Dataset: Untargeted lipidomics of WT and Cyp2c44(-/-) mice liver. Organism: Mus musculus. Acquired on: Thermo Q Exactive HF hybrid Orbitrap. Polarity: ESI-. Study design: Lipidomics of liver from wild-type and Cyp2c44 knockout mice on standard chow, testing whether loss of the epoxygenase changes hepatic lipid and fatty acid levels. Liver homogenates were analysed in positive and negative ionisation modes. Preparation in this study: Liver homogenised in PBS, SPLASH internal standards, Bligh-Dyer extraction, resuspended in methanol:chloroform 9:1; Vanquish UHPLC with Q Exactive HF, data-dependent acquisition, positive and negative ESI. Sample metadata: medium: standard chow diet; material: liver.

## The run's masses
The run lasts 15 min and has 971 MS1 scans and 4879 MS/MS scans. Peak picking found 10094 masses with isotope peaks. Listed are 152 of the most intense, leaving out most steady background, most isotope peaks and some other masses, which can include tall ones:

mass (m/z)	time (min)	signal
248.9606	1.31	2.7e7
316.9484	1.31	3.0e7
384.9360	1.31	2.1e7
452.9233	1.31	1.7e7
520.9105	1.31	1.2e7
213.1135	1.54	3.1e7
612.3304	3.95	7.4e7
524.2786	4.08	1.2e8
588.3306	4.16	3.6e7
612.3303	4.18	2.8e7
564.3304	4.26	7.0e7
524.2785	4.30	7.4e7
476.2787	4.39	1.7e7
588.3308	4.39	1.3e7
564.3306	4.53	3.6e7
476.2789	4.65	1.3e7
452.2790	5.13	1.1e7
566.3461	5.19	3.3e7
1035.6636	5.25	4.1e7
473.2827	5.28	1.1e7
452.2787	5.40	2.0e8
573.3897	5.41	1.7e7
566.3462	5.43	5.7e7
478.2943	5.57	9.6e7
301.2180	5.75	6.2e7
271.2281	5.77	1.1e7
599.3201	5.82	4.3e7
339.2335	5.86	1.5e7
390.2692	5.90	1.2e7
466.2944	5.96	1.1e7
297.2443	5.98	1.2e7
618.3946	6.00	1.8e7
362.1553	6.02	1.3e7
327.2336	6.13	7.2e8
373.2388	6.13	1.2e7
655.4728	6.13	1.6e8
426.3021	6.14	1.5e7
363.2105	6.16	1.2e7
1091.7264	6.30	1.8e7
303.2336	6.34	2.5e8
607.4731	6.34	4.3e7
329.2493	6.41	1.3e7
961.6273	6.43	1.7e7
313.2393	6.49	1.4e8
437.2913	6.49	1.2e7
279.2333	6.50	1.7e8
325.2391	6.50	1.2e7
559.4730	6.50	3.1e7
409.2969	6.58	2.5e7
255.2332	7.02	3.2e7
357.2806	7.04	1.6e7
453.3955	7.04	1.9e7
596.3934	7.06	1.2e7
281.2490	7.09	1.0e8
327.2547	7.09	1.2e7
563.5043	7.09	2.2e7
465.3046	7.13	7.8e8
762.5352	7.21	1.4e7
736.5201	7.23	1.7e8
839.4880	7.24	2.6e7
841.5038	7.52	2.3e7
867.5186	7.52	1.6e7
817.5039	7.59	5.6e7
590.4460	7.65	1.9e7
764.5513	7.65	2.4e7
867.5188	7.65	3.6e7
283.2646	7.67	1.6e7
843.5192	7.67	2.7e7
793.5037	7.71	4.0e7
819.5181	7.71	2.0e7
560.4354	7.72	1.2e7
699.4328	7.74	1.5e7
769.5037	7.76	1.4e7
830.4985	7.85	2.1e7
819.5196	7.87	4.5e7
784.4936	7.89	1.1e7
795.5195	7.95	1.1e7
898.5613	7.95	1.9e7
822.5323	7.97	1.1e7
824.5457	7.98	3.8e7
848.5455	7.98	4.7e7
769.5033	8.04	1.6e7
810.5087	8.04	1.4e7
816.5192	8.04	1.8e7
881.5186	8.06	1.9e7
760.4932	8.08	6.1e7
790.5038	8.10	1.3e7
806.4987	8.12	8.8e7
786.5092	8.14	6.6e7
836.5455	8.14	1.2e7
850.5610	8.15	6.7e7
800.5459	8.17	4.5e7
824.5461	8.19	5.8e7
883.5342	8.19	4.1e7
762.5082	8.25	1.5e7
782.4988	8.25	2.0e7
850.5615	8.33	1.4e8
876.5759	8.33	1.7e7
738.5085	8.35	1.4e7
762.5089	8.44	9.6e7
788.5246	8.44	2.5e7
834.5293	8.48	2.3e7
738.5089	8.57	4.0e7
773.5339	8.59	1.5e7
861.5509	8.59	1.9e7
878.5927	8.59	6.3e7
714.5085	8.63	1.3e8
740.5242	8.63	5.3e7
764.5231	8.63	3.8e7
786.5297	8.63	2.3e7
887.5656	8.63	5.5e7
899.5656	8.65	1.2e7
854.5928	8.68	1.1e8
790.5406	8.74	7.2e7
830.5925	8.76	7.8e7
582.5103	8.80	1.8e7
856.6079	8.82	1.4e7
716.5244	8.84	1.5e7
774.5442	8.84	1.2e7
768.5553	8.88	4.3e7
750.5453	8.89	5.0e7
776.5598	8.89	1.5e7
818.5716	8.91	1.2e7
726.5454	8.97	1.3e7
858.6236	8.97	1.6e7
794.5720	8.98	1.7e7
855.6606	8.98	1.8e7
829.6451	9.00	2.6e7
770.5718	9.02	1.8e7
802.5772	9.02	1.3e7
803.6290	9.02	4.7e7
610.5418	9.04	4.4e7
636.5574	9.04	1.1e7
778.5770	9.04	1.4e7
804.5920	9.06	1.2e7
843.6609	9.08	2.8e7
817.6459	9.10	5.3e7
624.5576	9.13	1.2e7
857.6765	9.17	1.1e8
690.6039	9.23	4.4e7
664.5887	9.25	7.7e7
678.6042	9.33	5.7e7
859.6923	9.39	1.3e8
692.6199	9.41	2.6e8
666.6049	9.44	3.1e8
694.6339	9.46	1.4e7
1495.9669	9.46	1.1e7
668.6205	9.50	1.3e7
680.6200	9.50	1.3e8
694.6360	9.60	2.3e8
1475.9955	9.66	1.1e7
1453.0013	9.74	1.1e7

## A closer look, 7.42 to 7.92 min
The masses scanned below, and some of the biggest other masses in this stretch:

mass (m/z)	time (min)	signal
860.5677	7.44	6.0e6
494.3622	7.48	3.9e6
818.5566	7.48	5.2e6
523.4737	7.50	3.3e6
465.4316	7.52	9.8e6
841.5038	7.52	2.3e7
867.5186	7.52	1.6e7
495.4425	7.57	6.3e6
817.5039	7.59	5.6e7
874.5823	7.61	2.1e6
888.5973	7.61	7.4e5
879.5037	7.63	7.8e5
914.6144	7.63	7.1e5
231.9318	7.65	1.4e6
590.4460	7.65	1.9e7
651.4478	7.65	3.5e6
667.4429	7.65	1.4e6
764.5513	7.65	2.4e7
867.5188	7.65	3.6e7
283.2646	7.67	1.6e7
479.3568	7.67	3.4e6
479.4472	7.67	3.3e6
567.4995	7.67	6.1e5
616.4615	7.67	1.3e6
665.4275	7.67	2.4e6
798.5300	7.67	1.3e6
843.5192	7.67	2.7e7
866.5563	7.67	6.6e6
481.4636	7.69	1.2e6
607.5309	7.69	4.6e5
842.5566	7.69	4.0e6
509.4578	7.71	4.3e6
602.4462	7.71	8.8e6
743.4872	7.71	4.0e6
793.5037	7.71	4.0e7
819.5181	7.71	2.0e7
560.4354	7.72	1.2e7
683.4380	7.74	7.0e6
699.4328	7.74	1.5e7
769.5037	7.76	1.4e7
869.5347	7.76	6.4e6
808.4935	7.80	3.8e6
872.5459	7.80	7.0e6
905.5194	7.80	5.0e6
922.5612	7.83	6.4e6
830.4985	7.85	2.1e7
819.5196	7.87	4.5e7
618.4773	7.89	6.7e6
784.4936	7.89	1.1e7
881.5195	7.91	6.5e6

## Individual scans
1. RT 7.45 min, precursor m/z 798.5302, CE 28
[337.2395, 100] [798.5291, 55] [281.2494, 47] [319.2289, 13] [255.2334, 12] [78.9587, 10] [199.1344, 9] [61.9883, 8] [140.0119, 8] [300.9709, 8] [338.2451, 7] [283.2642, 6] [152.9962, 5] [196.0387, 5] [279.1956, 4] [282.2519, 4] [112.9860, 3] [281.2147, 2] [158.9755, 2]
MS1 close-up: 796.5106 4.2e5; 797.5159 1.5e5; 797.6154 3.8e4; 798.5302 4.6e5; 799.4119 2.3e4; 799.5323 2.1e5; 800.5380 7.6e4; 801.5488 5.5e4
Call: Lipid PE 38:4;O2 (C43H78NO10P, [M-H]-); chains and positions are not fixed.
Peak assignments: 798.5291 = precursor; 337.2395 = C20H33O4-; 319.2289 = C20H31O3-; 283.2642 = C18H35O2-; 281.2494 = C18H33O2-; 255.2334 = C16H31O2-; 199.1344 = C11H19O3-; 196.0387 = C5H11NO5P-; 152.9962 = C3H6O5P-; 140.0119 = C2H7NO4P-; 78.9587 = O3P-

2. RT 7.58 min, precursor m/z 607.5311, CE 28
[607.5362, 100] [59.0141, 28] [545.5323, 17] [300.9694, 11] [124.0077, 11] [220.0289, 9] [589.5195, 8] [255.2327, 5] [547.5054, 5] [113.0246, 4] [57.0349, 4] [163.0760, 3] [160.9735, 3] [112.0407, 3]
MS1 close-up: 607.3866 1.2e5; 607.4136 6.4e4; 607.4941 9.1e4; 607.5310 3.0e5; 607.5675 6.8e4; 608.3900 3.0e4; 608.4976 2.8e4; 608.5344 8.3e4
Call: Low-mass fragments fit 113.0246 C5H5O3-, 112.0407 C5H6NO2-, 59.0141 C2H3O2-, 57.0349 C3H5O-. The spectrum may be mixed.

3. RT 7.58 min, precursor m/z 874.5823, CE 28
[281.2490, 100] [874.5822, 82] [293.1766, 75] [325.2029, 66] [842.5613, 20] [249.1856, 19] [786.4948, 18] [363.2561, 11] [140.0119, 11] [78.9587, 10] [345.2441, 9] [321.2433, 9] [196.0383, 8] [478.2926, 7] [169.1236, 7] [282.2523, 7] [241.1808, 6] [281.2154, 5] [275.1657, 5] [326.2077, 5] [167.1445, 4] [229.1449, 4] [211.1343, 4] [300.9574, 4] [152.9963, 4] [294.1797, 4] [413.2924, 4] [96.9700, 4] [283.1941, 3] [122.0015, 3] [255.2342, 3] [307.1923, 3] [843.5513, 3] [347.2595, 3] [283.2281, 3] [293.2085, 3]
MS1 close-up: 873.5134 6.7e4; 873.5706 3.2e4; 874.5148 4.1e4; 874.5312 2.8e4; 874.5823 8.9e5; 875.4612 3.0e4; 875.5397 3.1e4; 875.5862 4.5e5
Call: Likely formula C46H86NO12P ([M-H]-, ion C46H85NO12P-). Class: Glycerophospholipids.
Peak assignments: 874.5822 = precursor; 786.4948 = C41H73NO11P- loss of C5H12O; 363.2561 = C22H35O4-; 345.2441 = C22H33O3-; 325.2029 = C18H29O5-; 321.2433 = C20H33O3-; 293.1766 = C17H25O4-; 281.2490 = C18H33O2-; 275.1657 = C17H23O3-; 249.1856 = C16H25O2-; 241.1808 = C14H25O3-; 229.1449 = C12H21O4-; 211.1343 = C12H19O3-; 196.0383 = C5H11NO5P-; 169.1236 = C10H17O2-; 167.1445 = C11H19O-; 152.9963 = C3H6O5P-; 140.0119 = C2H7NO4P-; 78.9587 = O3P-

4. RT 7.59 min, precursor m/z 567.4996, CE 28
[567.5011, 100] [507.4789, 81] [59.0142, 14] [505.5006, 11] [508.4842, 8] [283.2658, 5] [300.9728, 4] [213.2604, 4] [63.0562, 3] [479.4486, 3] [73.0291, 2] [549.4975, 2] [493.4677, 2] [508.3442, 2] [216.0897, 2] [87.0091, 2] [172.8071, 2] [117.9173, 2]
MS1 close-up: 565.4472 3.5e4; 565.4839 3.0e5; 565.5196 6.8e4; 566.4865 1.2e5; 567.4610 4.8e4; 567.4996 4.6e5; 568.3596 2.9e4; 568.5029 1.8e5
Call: Composition C35H67O5-; not identified further.
Peak assignments: 567.5011 = precursor; 507.4789 = C33H63O3- loss of C2H4O2; 505.5006 = C34H65O2- loss of CH2O3; 283.2658 = C18H35O2-; 59.0142 = C2H3O2-

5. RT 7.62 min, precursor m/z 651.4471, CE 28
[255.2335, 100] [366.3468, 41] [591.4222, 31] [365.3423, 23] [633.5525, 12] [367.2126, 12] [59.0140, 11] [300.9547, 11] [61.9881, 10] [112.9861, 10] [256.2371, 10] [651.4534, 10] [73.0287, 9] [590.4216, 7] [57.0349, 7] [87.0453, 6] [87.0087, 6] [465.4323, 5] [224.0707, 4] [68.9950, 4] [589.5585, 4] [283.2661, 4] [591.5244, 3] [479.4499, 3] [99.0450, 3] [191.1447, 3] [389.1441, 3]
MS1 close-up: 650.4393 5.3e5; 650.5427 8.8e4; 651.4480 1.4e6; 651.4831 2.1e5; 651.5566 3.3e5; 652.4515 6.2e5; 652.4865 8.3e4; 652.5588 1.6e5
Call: Low-mass fragments fit 87.0453 C4H7O2-, 87.0087 C3H3O3-, 59.0140 C2H3O2-, 57.0349 C3H5O-.

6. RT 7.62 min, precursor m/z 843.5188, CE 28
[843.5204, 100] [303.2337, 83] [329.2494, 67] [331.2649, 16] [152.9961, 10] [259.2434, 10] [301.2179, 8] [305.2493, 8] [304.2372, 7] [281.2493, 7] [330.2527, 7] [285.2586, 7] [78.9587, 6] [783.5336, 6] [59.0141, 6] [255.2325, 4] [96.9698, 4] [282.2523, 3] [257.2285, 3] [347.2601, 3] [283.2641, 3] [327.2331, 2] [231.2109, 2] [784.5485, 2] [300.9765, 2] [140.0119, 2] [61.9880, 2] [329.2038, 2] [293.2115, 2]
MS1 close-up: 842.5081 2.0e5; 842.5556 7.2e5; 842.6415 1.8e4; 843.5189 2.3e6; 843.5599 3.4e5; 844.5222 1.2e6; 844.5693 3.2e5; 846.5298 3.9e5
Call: [M-H]- of PG 20:4_22:5, C48H77O10P (rule-based lipid annotation).
Peak assignments: 843.5204 = precursor; 331.2649 = C22H35O2-; 329.2494 = C22H33O2-; 305.2493 = C20H33O2-; 303.2337 = C20H31O2-; 301.2179 = C20H29O2-; 285.2586 = C21H33-; 281.2493 = C18H33O2-; 259.2434 = C19H31-; 255.2325 = C16H31O2-; 152.9961 = C3H6O5P-; 96.9698 = H2O4P-; 78.9587 = O3P-; 59.0141 = C2H3O2-

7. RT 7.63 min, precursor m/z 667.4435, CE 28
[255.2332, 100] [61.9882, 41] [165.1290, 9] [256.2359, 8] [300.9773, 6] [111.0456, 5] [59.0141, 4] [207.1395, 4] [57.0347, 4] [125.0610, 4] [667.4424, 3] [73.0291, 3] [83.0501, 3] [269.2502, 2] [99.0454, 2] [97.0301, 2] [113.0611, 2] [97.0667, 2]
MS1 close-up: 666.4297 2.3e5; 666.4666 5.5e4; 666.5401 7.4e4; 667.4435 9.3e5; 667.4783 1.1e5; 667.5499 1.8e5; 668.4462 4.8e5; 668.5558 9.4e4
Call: Low-mass fragments fit 165.1290 C11H17O-, 111.0456 C6H7O2-.

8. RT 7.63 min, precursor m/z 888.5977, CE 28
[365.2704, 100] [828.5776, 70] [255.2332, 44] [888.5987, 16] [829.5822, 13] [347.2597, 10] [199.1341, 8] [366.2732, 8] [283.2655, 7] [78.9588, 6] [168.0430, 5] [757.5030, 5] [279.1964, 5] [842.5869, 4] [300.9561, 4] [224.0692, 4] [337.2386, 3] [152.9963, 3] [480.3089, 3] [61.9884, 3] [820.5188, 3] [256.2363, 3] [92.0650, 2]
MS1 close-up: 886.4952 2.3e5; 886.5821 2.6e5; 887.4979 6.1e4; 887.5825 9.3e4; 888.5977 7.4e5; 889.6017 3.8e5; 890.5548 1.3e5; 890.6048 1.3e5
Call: Lipid PC 38:3;O2 (C46H86NO10P, [M+HCOO]-); chains and positions are not fixed.
Peak assignments: 888.5987 = precursor; 828.5776 = C45H83NO10P- loss of C2H4O2; 757.5030 = C41H74O10P- loss of C6H13NO2; 365.2704 = C22H37O4-; 347.2597 = C22H35O3-; 283.2655 = C18H35O2-; 279.1964 = C17H27O3-; 255.2332 = C16H31O2-; 199.1341 = C11H19O3-; 168.0430 = C4H11NO4P-; 78.9588 = O3P-

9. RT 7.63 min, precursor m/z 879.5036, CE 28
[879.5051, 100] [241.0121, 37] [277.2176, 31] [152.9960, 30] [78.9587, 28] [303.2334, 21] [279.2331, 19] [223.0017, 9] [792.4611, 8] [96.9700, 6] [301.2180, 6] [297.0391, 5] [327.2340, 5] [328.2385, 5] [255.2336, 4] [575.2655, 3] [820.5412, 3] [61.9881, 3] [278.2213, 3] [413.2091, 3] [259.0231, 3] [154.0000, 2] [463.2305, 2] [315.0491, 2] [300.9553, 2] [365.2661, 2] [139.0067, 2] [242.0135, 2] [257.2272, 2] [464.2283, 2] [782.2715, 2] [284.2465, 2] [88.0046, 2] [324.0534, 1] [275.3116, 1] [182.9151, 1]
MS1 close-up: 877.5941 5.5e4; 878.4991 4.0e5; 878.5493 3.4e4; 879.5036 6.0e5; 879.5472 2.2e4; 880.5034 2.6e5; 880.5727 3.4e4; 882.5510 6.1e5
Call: PI 18:3_20:4, C47H77O13P, [M-H]-; phosphatidylinositol by its class-specific fragments. Chain lengths come from the fragments; sn-positions and double-bond positions are open.
Peak assignments: 879.5051 = precursor; 792.4611 = C43H69O11P-•; 575.2655 = C27H44O11P-; 413.2091 = C21H34O6P-; 327.2340 = C22H31O2-; 315.0491 = C9H16O10P-; 303.2334 = C20H31O2-; 301.2180 = C20H29O2-; 297.0391 = C9H14O9P-; 279.2331 = C18H31O2-; 277.2176 = C18H29O2-; 259.0231 = C6H12O9P-; 257.2272 = C19H29-; 255.2336 = C16H31O2-; 241.0121 = C6H10O8P-; 223.0017 = C6H8O7P-; 152.9960 = C3H6O5P-; 96.9700 = H2O4P-; 78.9587 = O3P-

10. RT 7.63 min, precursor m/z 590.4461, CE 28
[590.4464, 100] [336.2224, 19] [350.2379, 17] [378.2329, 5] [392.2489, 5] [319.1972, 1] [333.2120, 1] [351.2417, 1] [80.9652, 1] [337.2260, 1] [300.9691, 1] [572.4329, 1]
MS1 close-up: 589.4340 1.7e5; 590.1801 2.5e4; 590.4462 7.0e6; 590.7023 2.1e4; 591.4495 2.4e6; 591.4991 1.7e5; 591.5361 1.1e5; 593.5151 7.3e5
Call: Ion formula probably C32H64NO6S-.
Peak assignments: 590.4464 = precursor; 392.2489 = C19H38NO5S- loss of C13H26O; 378.2329 = C18H36NO5S-; 350.2379 = C17H36NO4S-; 336.2224 = C16H34NO4S-; 333.2120 = C17H33O4S-; 80.9652 = HO3S-

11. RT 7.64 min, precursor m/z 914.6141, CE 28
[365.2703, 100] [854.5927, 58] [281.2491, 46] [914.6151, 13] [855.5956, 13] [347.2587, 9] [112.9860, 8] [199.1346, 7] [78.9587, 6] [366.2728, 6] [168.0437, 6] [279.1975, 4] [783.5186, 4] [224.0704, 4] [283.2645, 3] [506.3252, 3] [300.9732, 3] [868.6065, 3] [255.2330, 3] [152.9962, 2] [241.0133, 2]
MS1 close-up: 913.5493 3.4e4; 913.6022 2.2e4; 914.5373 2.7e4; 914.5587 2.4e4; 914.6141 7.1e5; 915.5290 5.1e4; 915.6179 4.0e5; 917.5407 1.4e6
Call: A weak lead: PC 40:4;O2, C48H88NO10P, [M+HCOO]-.
Peak assignments: 914.6151 = precursor; 854.5927 = C47H85NO10P- loss of C2H4O2; 365.2703 = C22H37O4-; 347.2587 = C22H35O3-; 281.2491 = C18H33O2-; 199.1346 = C11H19O3-; 168.0437 = C4H11NO4P-; 78.9587 = O3P-

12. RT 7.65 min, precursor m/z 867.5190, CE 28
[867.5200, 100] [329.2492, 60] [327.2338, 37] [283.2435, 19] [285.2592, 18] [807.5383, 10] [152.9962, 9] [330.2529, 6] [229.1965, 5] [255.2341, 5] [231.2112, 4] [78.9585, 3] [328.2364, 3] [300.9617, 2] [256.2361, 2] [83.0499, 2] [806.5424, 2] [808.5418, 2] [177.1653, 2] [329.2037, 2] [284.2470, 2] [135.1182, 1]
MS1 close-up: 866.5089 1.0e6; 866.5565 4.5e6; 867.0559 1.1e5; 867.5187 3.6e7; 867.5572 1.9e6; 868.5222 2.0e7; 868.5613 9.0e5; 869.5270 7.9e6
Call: Fragments are those of a phosphatidylglycerol (or its isomer BMP). Mass fits PG 22:5_22:6, C50H77O10P, as [M-H]-. Chain lengths come from the fragments; sn-positions and double-bond positions are open.
Peak assignments: 867.5200 = precursor; 329.2492 = C22H33O2-; 327.2338 = C22H31O2-; 285.2592 = C21H33-; 283.2435 = C21H31-; 255.2341 = C16H31O2-; 229.1965 = C17H25-; 152.9962 = C3H6O5P-; 78.9585 = O3P-

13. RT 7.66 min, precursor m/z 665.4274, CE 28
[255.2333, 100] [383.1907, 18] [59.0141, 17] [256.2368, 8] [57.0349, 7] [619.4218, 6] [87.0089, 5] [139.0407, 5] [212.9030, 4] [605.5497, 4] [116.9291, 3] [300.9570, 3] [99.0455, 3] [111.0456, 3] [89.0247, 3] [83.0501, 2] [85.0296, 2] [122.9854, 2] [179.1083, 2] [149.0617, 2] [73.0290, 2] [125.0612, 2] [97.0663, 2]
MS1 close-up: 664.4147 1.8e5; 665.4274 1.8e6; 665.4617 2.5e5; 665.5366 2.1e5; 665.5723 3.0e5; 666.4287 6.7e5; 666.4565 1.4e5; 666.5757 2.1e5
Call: Composition C37H61O10-; not identified further.
Peak assignments: 619.4218 = C36H59O8- loss of CH2O2; 255.2333 = C16H31O2-; 139.0407 = C7H7O3-; 87.0089 = C3H3O3-; 59.0141 = C2H3O2-; 57.0349 = C3H5O-

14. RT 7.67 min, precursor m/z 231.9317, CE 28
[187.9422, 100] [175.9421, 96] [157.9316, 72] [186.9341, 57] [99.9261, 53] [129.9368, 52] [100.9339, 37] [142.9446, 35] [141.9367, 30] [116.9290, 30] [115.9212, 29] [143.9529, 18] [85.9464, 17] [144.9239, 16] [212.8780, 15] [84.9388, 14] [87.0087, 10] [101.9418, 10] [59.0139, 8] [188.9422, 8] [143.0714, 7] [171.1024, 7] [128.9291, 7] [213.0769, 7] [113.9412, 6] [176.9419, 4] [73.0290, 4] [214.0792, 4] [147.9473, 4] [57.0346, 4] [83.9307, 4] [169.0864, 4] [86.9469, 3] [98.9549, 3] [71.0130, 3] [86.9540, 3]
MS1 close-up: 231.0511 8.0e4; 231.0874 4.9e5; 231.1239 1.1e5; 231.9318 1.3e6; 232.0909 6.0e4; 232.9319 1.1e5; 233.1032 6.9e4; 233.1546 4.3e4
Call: Likely inorganic or metal-containing ion.

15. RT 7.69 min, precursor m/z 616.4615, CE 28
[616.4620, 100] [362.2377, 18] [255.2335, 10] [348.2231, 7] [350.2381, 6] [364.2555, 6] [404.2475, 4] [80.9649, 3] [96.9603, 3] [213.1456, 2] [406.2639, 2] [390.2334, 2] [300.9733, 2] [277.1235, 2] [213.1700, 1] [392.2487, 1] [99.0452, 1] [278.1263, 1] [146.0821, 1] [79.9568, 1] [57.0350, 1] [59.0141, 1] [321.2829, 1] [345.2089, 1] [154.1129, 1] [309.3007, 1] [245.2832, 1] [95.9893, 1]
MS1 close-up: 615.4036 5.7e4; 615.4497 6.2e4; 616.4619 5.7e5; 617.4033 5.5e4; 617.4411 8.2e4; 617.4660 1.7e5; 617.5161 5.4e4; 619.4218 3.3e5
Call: Tentative formulas, best first: C34H66NO6S- 0.14. Low-mass fragments fit 146.0821 C6H12NO3-, 99.0452 C5H7O2-, 59.0141 C2H3O2-, 57.0350 C3H5O-.

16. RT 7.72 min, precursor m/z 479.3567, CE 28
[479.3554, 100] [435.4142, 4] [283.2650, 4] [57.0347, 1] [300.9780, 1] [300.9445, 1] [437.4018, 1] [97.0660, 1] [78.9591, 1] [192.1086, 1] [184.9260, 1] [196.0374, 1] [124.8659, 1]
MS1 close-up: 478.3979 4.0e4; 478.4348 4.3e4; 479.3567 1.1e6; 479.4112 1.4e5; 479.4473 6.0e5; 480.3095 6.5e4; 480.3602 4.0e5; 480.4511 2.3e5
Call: Low-mass fragments fit 97.0660 C6H9O-, 57.0347 C3H5O-.

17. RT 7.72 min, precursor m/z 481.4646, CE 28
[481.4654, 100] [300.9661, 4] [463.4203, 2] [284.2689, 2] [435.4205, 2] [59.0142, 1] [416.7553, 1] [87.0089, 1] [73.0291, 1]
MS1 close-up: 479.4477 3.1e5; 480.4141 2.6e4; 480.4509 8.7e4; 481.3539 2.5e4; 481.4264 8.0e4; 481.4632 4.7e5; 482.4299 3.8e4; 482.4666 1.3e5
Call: Low-mass fragments fit 87.0089 C3H3O3-, 73.0291 C3H5O2-, 59.0142 C2H3O2-.

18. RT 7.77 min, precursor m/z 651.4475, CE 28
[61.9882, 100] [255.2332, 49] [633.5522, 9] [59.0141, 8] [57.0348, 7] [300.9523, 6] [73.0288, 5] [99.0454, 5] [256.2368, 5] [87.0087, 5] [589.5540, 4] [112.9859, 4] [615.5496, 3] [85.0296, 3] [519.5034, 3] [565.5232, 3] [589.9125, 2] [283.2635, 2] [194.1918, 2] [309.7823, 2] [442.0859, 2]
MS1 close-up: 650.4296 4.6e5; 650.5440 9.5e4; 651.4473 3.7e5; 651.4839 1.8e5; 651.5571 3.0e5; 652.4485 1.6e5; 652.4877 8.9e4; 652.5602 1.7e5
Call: Low-mass fragments fit 99.0454 C5H7O2-, 59.0141 C2H3O2-, 57.0348 C3H5O-. The spectrum may be mixed.

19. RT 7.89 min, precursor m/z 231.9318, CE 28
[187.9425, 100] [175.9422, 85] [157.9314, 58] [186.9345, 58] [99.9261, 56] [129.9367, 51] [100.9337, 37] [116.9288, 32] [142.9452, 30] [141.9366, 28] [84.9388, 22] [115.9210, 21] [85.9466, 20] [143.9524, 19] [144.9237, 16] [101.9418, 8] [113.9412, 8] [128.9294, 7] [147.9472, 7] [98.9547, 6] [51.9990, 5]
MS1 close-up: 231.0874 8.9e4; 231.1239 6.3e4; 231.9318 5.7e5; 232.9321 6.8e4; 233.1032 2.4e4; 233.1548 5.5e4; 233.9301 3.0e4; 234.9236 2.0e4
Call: Likely inorganic or metal-containing ion.

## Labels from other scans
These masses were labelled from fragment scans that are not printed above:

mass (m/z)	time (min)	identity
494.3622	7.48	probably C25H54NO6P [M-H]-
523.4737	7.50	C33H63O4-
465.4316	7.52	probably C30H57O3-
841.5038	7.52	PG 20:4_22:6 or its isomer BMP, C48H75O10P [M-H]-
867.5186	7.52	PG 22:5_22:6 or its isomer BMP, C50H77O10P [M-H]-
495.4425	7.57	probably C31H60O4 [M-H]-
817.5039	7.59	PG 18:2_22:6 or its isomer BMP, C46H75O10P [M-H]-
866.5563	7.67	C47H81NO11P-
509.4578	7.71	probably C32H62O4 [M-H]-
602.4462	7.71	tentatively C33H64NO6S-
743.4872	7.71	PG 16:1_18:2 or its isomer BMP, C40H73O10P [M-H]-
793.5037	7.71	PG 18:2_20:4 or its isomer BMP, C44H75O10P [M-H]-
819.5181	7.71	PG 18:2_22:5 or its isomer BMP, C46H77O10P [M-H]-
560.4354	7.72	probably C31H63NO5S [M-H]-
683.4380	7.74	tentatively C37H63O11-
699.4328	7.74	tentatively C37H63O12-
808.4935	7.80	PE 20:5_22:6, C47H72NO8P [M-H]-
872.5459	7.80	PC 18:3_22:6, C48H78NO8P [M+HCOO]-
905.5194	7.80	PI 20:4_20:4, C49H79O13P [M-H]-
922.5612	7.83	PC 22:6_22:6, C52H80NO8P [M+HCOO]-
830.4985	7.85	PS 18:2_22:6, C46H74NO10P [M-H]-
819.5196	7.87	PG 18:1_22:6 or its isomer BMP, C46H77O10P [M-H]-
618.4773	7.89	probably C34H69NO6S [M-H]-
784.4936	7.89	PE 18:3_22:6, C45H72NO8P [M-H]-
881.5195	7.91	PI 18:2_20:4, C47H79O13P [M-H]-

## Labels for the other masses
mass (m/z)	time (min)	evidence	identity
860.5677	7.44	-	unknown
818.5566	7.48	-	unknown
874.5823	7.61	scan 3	probably C46H86NO12P [M-H]-
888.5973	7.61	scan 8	PC 38:3;O2, C46H86NO10P [M+HCOO]-
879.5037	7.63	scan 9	PI 18:3_20:4, C47H77O13P [M-H]-
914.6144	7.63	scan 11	tentatively PC 40:4;O2, C48H88NO10P [M+HCOO]-
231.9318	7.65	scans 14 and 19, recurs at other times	probably an inorganic or metal-containing ion (perhaps background, or a peak's tail)
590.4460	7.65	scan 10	tentatively C32H64NO6S-
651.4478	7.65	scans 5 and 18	unknown
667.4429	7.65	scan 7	unknown
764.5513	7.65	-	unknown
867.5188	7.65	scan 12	PG 22:5_22:6 or its isomer BMP, C50H77O10P [M-H]-
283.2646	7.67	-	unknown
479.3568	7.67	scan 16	unknown
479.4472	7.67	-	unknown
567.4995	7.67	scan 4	C35H67O5-
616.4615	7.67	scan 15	unknown
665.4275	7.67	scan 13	C37H61O10-
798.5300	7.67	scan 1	PE 38:4;O2, C43H78NO10P [M-H]-
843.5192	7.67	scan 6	PG 20:4_22:5 or its isomer BMP, C48H77O10P [M-H]-
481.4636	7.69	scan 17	unknown
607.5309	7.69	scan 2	unknown
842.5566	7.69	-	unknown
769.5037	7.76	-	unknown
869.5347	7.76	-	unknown